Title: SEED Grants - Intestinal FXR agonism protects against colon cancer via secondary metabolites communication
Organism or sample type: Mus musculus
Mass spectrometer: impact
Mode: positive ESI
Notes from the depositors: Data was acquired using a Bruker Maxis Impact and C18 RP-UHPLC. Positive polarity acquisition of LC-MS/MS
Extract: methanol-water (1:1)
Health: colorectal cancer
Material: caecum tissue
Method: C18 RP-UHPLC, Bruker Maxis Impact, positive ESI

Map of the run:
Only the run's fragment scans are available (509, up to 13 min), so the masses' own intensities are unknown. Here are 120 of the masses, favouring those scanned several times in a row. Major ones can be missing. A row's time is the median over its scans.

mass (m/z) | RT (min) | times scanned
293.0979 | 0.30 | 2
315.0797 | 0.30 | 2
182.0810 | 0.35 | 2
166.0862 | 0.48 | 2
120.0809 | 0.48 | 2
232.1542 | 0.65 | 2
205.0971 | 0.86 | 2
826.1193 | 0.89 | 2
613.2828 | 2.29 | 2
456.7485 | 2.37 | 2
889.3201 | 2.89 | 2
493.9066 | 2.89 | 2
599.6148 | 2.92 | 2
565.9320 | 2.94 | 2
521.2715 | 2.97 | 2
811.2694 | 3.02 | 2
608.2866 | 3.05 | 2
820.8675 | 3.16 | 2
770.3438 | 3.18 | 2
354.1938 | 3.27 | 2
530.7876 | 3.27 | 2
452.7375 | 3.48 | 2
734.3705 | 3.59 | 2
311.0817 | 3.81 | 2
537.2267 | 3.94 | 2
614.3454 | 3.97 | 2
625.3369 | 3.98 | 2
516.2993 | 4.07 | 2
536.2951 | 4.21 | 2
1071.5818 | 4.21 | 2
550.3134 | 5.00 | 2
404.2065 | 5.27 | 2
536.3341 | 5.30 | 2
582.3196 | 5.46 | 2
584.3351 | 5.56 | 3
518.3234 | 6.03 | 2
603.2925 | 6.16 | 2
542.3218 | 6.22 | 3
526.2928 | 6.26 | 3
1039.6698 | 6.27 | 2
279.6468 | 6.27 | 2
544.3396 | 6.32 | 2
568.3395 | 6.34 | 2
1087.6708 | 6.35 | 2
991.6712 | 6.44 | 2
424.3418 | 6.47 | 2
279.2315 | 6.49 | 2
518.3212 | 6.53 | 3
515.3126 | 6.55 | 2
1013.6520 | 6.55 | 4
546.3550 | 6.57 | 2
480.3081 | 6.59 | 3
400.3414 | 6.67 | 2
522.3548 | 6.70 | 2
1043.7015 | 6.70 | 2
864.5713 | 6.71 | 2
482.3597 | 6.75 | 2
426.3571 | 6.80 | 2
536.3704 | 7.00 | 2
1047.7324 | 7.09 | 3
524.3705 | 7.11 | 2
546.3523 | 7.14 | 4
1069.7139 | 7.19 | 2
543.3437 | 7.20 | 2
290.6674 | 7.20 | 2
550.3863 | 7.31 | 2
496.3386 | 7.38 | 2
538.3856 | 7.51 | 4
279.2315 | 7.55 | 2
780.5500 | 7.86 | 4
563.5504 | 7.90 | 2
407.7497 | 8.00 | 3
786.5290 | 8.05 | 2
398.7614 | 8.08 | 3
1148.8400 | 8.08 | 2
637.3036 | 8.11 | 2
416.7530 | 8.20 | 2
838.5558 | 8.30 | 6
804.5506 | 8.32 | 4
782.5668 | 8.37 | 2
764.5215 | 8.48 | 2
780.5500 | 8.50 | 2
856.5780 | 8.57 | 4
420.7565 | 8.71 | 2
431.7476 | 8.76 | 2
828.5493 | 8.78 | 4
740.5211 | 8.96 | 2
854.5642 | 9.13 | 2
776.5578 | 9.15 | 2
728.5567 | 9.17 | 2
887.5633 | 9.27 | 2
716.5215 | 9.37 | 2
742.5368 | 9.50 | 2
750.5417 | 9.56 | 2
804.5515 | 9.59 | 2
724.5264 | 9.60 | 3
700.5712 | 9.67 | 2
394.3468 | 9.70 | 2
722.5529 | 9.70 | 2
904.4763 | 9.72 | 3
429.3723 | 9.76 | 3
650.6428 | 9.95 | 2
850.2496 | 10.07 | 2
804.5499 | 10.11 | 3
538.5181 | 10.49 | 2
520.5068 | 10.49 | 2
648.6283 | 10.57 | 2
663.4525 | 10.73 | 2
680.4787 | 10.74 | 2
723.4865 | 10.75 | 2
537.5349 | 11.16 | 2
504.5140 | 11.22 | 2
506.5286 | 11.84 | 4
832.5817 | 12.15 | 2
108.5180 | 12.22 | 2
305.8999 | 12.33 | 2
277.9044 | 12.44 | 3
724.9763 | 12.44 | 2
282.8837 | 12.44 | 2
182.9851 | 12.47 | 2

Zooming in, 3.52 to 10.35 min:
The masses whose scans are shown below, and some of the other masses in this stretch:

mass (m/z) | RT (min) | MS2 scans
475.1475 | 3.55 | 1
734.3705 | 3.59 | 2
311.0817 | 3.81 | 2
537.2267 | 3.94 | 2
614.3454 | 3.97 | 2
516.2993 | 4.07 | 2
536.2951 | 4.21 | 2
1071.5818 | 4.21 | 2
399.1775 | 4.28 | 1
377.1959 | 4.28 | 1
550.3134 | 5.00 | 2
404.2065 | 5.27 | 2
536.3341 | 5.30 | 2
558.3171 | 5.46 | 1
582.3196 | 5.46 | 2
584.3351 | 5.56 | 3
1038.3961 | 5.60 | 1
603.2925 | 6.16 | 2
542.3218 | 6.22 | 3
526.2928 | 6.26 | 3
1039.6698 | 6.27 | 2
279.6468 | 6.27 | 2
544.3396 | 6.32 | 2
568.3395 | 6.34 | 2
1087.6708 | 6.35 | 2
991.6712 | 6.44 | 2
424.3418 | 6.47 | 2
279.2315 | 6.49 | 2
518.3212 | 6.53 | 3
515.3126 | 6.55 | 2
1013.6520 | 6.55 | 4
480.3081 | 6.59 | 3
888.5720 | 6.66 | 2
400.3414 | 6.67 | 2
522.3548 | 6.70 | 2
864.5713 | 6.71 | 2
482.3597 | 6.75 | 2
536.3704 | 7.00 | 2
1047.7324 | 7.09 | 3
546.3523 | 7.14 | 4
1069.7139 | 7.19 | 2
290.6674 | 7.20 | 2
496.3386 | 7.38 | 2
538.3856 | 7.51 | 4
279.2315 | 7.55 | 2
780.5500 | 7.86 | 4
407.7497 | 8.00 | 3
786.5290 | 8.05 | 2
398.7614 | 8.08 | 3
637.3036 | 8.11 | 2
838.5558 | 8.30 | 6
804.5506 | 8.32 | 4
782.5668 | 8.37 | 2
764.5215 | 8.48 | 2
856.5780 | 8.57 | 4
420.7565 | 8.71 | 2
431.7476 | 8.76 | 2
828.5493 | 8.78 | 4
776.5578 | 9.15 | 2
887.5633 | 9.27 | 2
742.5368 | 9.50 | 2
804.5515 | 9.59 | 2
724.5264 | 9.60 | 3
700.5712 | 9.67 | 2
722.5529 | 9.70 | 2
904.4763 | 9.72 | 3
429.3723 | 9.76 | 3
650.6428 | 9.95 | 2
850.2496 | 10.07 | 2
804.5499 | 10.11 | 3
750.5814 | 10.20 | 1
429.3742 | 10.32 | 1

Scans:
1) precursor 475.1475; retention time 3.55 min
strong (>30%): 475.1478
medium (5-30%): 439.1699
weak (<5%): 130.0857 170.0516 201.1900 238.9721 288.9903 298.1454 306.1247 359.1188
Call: No formula scored well. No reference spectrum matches.

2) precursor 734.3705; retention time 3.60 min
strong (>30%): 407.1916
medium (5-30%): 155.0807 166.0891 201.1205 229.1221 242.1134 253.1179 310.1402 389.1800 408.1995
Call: Ion formula probably C34H52N7O11+.
Fragment ions:
155.0807: C7H11N2O2+
229.1221: C15H17O2+
242.1134: C10H16N3O4+
253.1179: C12H17N2O4+

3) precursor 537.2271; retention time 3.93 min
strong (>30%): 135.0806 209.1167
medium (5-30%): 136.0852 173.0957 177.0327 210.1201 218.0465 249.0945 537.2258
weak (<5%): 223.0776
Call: Ion C26H37N2O8S+, likely [M+H]+ of C26H36N2O8S; structure open.
Ranked candidates for C26H36N2O8S [M+H]+:
CC(C)(c1ccc(OCC(O)CO)cc1)c1ccc(OCC(O)CSCC(N)C(=O)NCC(=O)O)cc1 (in silico), p=0.16
none of these, p=0.84
Fragment ions:
135.0806: C9H11O+
173.0957: C12H13O+
209.1167: C12H17O3+
249.0945: C14H17O2S+
537.2258: C26H37N2O8S+ (precursor)

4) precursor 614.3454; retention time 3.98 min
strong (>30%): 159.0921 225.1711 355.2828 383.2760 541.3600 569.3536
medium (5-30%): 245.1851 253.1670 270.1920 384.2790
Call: Small ions: 159.0921 C10H11N2+. Often a marker: 159.0921 (tryptophan immonium); isomers are possible. No formula scored well. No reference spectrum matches.

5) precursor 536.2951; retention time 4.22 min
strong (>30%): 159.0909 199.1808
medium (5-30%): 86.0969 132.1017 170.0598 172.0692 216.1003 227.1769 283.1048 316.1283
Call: Small ions: 86.0969 C5H12N+. No formula scored well. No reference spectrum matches.

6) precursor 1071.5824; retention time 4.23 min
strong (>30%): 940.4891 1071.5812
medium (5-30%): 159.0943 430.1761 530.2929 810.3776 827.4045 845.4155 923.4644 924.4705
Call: Ion formula probably C50H79N12O14+.

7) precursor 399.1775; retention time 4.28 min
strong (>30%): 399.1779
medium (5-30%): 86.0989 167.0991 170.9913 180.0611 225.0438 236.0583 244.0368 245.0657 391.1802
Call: Ion formula C21H28NaO6+; adduct and structure open. This ion alone may not settle the call.

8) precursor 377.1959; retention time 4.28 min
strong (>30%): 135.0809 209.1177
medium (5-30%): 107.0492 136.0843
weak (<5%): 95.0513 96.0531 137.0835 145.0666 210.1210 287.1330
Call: [M+H]+ of C21H28O6, probably Bisphenol A bis(2,3-dihydroxypropyl) ether, CC(C)(c1ccc(OCC(O)CO)cc1)c1ccc(OCC(O)CO)cc1.
Ranked candidates for C21H28O6 [M+H]+:
Bisphenol A bis(2,3-dihydroxypropyl) ether, CC(C)(c1ccc(OCC(O)CO)cc1)c1ccc(OCC(O)CO)cc1, p=0.85
none of these, p=0.15
Fragment ions:
107.0492: C7H7O+
135.0809: C9H11O+
209.1177: C12H17O3+ (*C(C)(C)c1ccc(OCC(O)CO)cc1)

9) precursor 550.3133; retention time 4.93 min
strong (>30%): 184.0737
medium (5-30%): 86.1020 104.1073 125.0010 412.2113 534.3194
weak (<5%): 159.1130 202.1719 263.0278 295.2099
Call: Ion formula probably C26H49NO9P+. Likely class: Glycerophospholipids.
Fragment ions:
104.1073: C5H14NO+
184.0737: C5H15NO4P+
412.2113: C17H35NO8P+

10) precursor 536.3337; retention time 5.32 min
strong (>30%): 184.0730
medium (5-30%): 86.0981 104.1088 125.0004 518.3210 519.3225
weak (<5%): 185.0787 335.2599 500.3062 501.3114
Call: Likely the lipid PC 18:1 (C26H50NO8P, [M+H]+). A better scan would help confirm this.
Fragment ions:
125.0004: C2H6O4P+
184.0730: C5H15NO4P+

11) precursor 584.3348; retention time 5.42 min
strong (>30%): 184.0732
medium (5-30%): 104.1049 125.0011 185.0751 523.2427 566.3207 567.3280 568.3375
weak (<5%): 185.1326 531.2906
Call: Tentatively the lipid PC 22:5 (C30H50NO8P, [M+H]+). A better scan would help confirm this.
Fragment ions:
184.0732: C5H15NO4P+

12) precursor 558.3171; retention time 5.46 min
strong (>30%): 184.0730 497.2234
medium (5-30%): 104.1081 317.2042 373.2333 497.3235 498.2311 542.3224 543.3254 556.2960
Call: Ion formula probably C28H49NO8P+.

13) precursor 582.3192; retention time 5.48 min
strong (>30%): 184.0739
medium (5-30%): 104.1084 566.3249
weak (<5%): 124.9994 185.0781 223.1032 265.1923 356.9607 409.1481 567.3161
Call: Ion formula probably C28H50NNaO8P+. This ion alone may not settle the call.

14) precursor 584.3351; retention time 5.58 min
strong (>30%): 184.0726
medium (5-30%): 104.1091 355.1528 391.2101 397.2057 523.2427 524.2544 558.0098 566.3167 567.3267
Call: Ion formula probably C30H51NO8P+.
Fragment ions:
184.0726: C5H15NO4P+
355.1528: C14H28O8P+

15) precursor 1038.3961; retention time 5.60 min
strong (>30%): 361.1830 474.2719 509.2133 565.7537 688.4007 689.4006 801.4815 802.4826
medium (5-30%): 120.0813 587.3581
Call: Small ions: 120.0813 C8H10N+. Often a marker: 120.0813 (phenylalanine immonium); isomers are possible. No formula scored well. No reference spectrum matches.

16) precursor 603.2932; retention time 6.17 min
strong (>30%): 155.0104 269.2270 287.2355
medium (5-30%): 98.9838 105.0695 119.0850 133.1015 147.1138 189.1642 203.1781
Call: Ion formula probably C29H48O11P+.
Fragment ions:
98.9838: H4O4P+
105.0695: C8H9+
119.0850: C9H11+
133.1015: C10H13+
155.0104: C3H8O5P+
189.1642: C14H21+
269.2270: C20H29+

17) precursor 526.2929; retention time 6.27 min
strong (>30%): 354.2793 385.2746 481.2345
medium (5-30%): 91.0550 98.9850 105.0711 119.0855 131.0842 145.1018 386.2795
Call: Ion formula probably C27H45NO7P+.
Fragment ions:
91.0550: C7H7+
98.9850: H4O4P+
119.0855: C9H11+
145.1018: C11H13+
354.2793: C24H36NO+
385.2746: C25H37O3+
481.2345: C25H38O7P+ (C2H7N lost)

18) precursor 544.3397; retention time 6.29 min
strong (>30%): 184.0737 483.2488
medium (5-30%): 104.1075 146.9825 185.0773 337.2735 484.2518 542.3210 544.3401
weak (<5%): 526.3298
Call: Likely the lipid LPC 20:4 (C28H50NO7P, [M+H]+).
Fragment ions:
104.1075: C5H14NO+
184.0737: C5H15NO4P+
337.2735: C21H37O3+
526.3298: C28H49NO6P+ (H2O lost)
544.3401: C28H51NO7P+ (precursor)

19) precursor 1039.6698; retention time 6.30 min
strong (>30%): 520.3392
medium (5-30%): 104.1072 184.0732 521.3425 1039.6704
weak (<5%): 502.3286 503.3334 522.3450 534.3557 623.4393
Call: Ion formula probably C52H101N2O14P2+. Some main peaks are unassigned, so the spectrum may be mixed.

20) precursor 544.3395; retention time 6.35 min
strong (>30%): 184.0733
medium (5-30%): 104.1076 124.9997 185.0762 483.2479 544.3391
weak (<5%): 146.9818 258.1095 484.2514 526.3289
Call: Likely the lipid LPC 20:4 (C28H50NO7P, [M+H]+).
Fragment ions:
104.1076: C5H14NO+
124.9997: C2H6O4P+
184.0733: C5H15NO4P+
544.3391: C28H51NO7P+ (precursor)

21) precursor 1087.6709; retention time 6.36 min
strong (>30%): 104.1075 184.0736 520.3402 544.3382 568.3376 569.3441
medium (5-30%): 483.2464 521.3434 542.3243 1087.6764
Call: Appears at about the same time as scan 18, and together they fit one molecule, C28H50NO7P, as [M+H]+ there and [2M+H]+ here. That would make the ion C56H101N2O14P2+.

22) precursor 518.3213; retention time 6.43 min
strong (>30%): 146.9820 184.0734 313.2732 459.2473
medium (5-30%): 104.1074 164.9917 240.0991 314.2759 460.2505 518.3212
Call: Likely the lipid LPC 16:0 (C24H50NO7P, [M+Na]+).
Fragment ions:
104.1074: C5H14NO+
146.9820: C2H5NaO4P+
164.9917: C2H7NaO5P+
313.2732: C19H37O3+
459.2473: C21H41NaO7P+ (C3H9N lost)
518.3212: C24H50NNaO7P+ (precursor)

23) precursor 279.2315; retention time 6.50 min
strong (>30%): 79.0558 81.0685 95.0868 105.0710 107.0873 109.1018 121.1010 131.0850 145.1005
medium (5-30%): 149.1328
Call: Ion formula C18H31O2+; adduct and structure open. A better scan would help confirm this.

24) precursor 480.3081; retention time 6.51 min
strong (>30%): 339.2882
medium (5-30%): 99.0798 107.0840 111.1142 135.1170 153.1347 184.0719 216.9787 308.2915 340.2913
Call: Ion formula C23H47NO7P+; adduct and structure open. Likely class: Glycerophospholipids. A better scan would help confirm this.
Fragment ions:
99.0798: C6H11O+
135.1170: C10H15+
339.2882: C21H39O3+

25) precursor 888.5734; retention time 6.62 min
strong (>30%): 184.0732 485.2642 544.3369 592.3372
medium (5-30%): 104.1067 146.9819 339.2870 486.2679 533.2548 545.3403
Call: Tentatively the lipid PC 42:9;O2 (C50H82NO10P, [M+H]+).
Fragment ions:
104.1067: C5H14NO+
184.0732: C5H15NO4P+
485.2642: C25H42O7P+
533.2548: C28H40NO7P+•

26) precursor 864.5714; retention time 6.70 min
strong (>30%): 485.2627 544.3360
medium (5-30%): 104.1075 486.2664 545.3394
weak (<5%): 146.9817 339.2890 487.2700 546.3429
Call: Ion formula probably C48H83NO10P+. A better scan would help confirm this.
Fragment ions:
104.1075: C5H14NO+

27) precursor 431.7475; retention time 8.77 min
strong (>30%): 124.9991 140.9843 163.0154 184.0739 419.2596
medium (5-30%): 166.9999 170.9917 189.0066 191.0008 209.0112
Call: No formula scored well. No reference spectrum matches.

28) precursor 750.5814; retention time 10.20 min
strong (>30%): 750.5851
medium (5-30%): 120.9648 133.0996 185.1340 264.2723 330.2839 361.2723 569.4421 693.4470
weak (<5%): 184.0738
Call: Ion formula probably C42H81NNaO8+. This ion alone may not settle the call.

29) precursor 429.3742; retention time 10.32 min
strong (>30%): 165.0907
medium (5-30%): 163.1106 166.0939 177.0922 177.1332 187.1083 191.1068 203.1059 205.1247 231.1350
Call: Ion formula probably C29H49O2+. A better scan would help confirm this.
Fragment ions:
165.0907: C10H13O2+
191.1068: C12H15O2+
203.1059: C13H15O2+

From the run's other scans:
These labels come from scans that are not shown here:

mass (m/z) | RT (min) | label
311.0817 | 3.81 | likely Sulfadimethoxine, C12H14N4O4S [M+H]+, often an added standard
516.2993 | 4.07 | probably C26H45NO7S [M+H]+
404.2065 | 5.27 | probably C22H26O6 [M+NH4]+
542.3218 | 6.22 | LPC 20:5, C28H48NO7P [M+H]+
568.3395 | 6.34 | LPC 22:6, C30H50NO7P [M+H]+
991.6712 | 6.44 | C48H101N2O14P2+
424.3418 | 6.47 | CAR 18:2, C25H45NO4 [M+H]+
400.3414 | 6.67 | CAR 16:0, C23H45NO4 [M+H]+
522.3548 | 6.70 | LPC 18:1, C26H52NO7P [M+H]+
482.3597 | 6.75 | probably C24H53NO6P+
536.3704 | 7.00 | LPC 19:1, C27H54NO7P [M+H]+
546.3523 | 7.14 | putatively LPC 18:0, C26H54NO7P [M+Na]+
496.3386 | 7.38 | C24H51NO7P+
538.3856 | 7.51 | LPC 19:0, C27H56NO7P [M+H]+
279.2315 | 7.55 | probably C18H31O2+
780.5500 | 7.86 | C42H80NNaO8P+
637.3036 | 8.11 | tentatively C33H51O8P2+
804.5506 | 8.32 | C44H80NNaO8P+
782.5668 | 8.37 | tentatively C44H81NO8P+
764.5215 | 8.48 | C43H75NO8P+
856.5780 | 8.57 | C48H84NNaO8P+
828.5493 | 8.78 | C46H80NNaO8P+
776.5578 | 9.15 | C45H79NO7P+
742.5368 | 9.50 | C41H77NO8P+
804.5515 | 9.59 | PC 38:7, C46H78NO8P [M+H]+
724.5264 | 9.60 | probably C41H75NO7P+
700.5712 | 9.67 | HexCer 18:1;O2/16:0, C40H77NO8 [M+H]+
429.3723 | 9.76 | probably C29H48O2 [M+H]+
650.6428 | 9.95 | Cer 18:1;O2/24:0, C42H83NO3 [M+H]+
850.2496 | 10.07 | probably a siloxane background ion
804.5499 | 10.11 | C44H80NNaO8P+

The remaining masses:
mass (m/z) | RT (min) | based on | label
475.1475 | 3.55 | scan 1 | no label
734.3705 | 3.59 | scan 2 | tentatively C34H52N7O11+
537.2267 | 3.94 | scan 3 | probably C26H36N2O8S [M+H]+
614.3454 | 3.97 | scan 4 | no label
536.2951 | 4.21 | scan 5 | no label
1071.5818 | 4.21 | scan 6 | tentatively C50H79N12O14+
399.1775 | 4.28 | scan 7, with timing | probably [M+Na]+ of the molecule that gives 377.1959 (likely Bisphenol A bis(2,3-dihydroxypropyl) ether), usually a lab contaminant
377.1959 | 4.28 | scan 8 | likely Bisphenol A bis(2,3-dihydroxypropyl) ether, C21H28O6 [M+H]+, usually a lab contaminant
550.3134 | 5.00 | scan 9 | tentatively C26H49NO9P+
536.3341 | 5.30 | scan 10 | likely PC 18:1, C26H50NO8P [M+H]+
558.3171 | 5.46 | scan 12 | tentatively C28H49NO8P+
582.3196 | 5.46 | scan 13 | tentatively C28H50NNaO8P+
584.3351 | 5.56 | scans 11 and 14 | tentatively PC 22:5, C30H50NO8P [M+H]+
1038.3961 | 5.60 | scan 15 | no label
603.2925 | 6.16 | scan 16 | tentatively C29H48O11P+
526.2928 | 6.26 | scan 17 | tentatively C27H45NO7P+
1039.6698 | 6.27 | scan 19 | tentatively C52H101N2O14P2+ (the spectrum may be mixed)
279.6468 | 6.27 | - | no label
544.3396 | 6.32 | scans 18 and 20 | likely LPC 20:4, C28H50NO7P [M+H]+
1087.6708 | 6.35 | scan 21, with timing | probably [2M+H]+ of the molecule that gives 544.3396 (likely LPC 20:4)
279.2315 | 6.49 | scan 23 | probably C18H31O2+
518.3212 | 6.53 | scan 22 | likely LPC 16:0, C24H50NO7P [M+Na]+
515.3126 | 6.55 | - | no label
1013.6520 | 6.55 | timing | probably [2M+Na]+ of the molecule that gives 518.3212 (likely LPC 16:0)
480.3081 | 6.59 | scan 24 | probably C23H47NO7P+
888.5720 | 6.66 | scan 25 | tentatively PC 42:9;O2, C50H82NO10P [M+H]+
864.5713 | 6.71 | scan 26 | tentatively C48H83NO10P+
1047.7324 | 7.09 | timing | probably [2M+H]+ of the molecule that gives 546.3523 (putatively LPC 18:0)
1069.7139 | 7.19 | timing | probably [2M+Na]+ of the molecule that gives 546.3523 (putatively LPC 18:0)
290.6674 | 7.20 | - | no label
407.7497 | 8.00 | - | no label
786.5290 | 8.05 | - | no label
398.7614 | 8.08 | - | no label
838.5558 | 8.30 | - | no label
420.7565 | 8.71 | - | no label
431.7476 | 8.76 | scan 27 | no label
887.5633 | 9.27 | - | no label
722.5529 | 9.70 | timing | probably [M+Na]+ of the molecule that gives 700.5712 (HexCer 18:1;O2/16:0)
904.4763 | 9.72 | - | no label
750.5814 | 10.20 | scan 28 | tentatively C42H81NNaO8+
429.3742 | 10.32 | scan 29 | tentatively C29H49O2+

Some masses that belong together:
- At 4.28 min, 2 masses probably come from one molecule, likely Bisphenol A bis(2,3-dihydroxypropyl) ether (C21H28O6), usually a lab contaminant: 377.1959 [M+H]+ and 399.1775 [M+Na]+.
- At 6.32 min, 2 masses probably come from one molecule, likely LPC 20:4 (C28H50NO7P): 544.3396 [M+H]+ and 1087.6708 [2M+H]+.
- At 6.53 min, 2 masses probably come from one molecule, likely LPC 16:0 (C24H50NO7P): 518.3212 [M+Na]+ and 1013.6520 [2M+Na]+.
- At 7.14 min, 3 masses probably come from one molecule, putatively LPC 18:0 (C26H54NO7P): 546.3523 [M+Na]+, 1047.7324 [2M+H]+ and 1069.7139 [2M+Na]+.
- At 9.67 min, 2 masses probably come from one molecule, HexCer 18:1;O2/16:0 (C40H77NO8): 700.5712 [M+H]+ and 722.5529 [M+Na]+.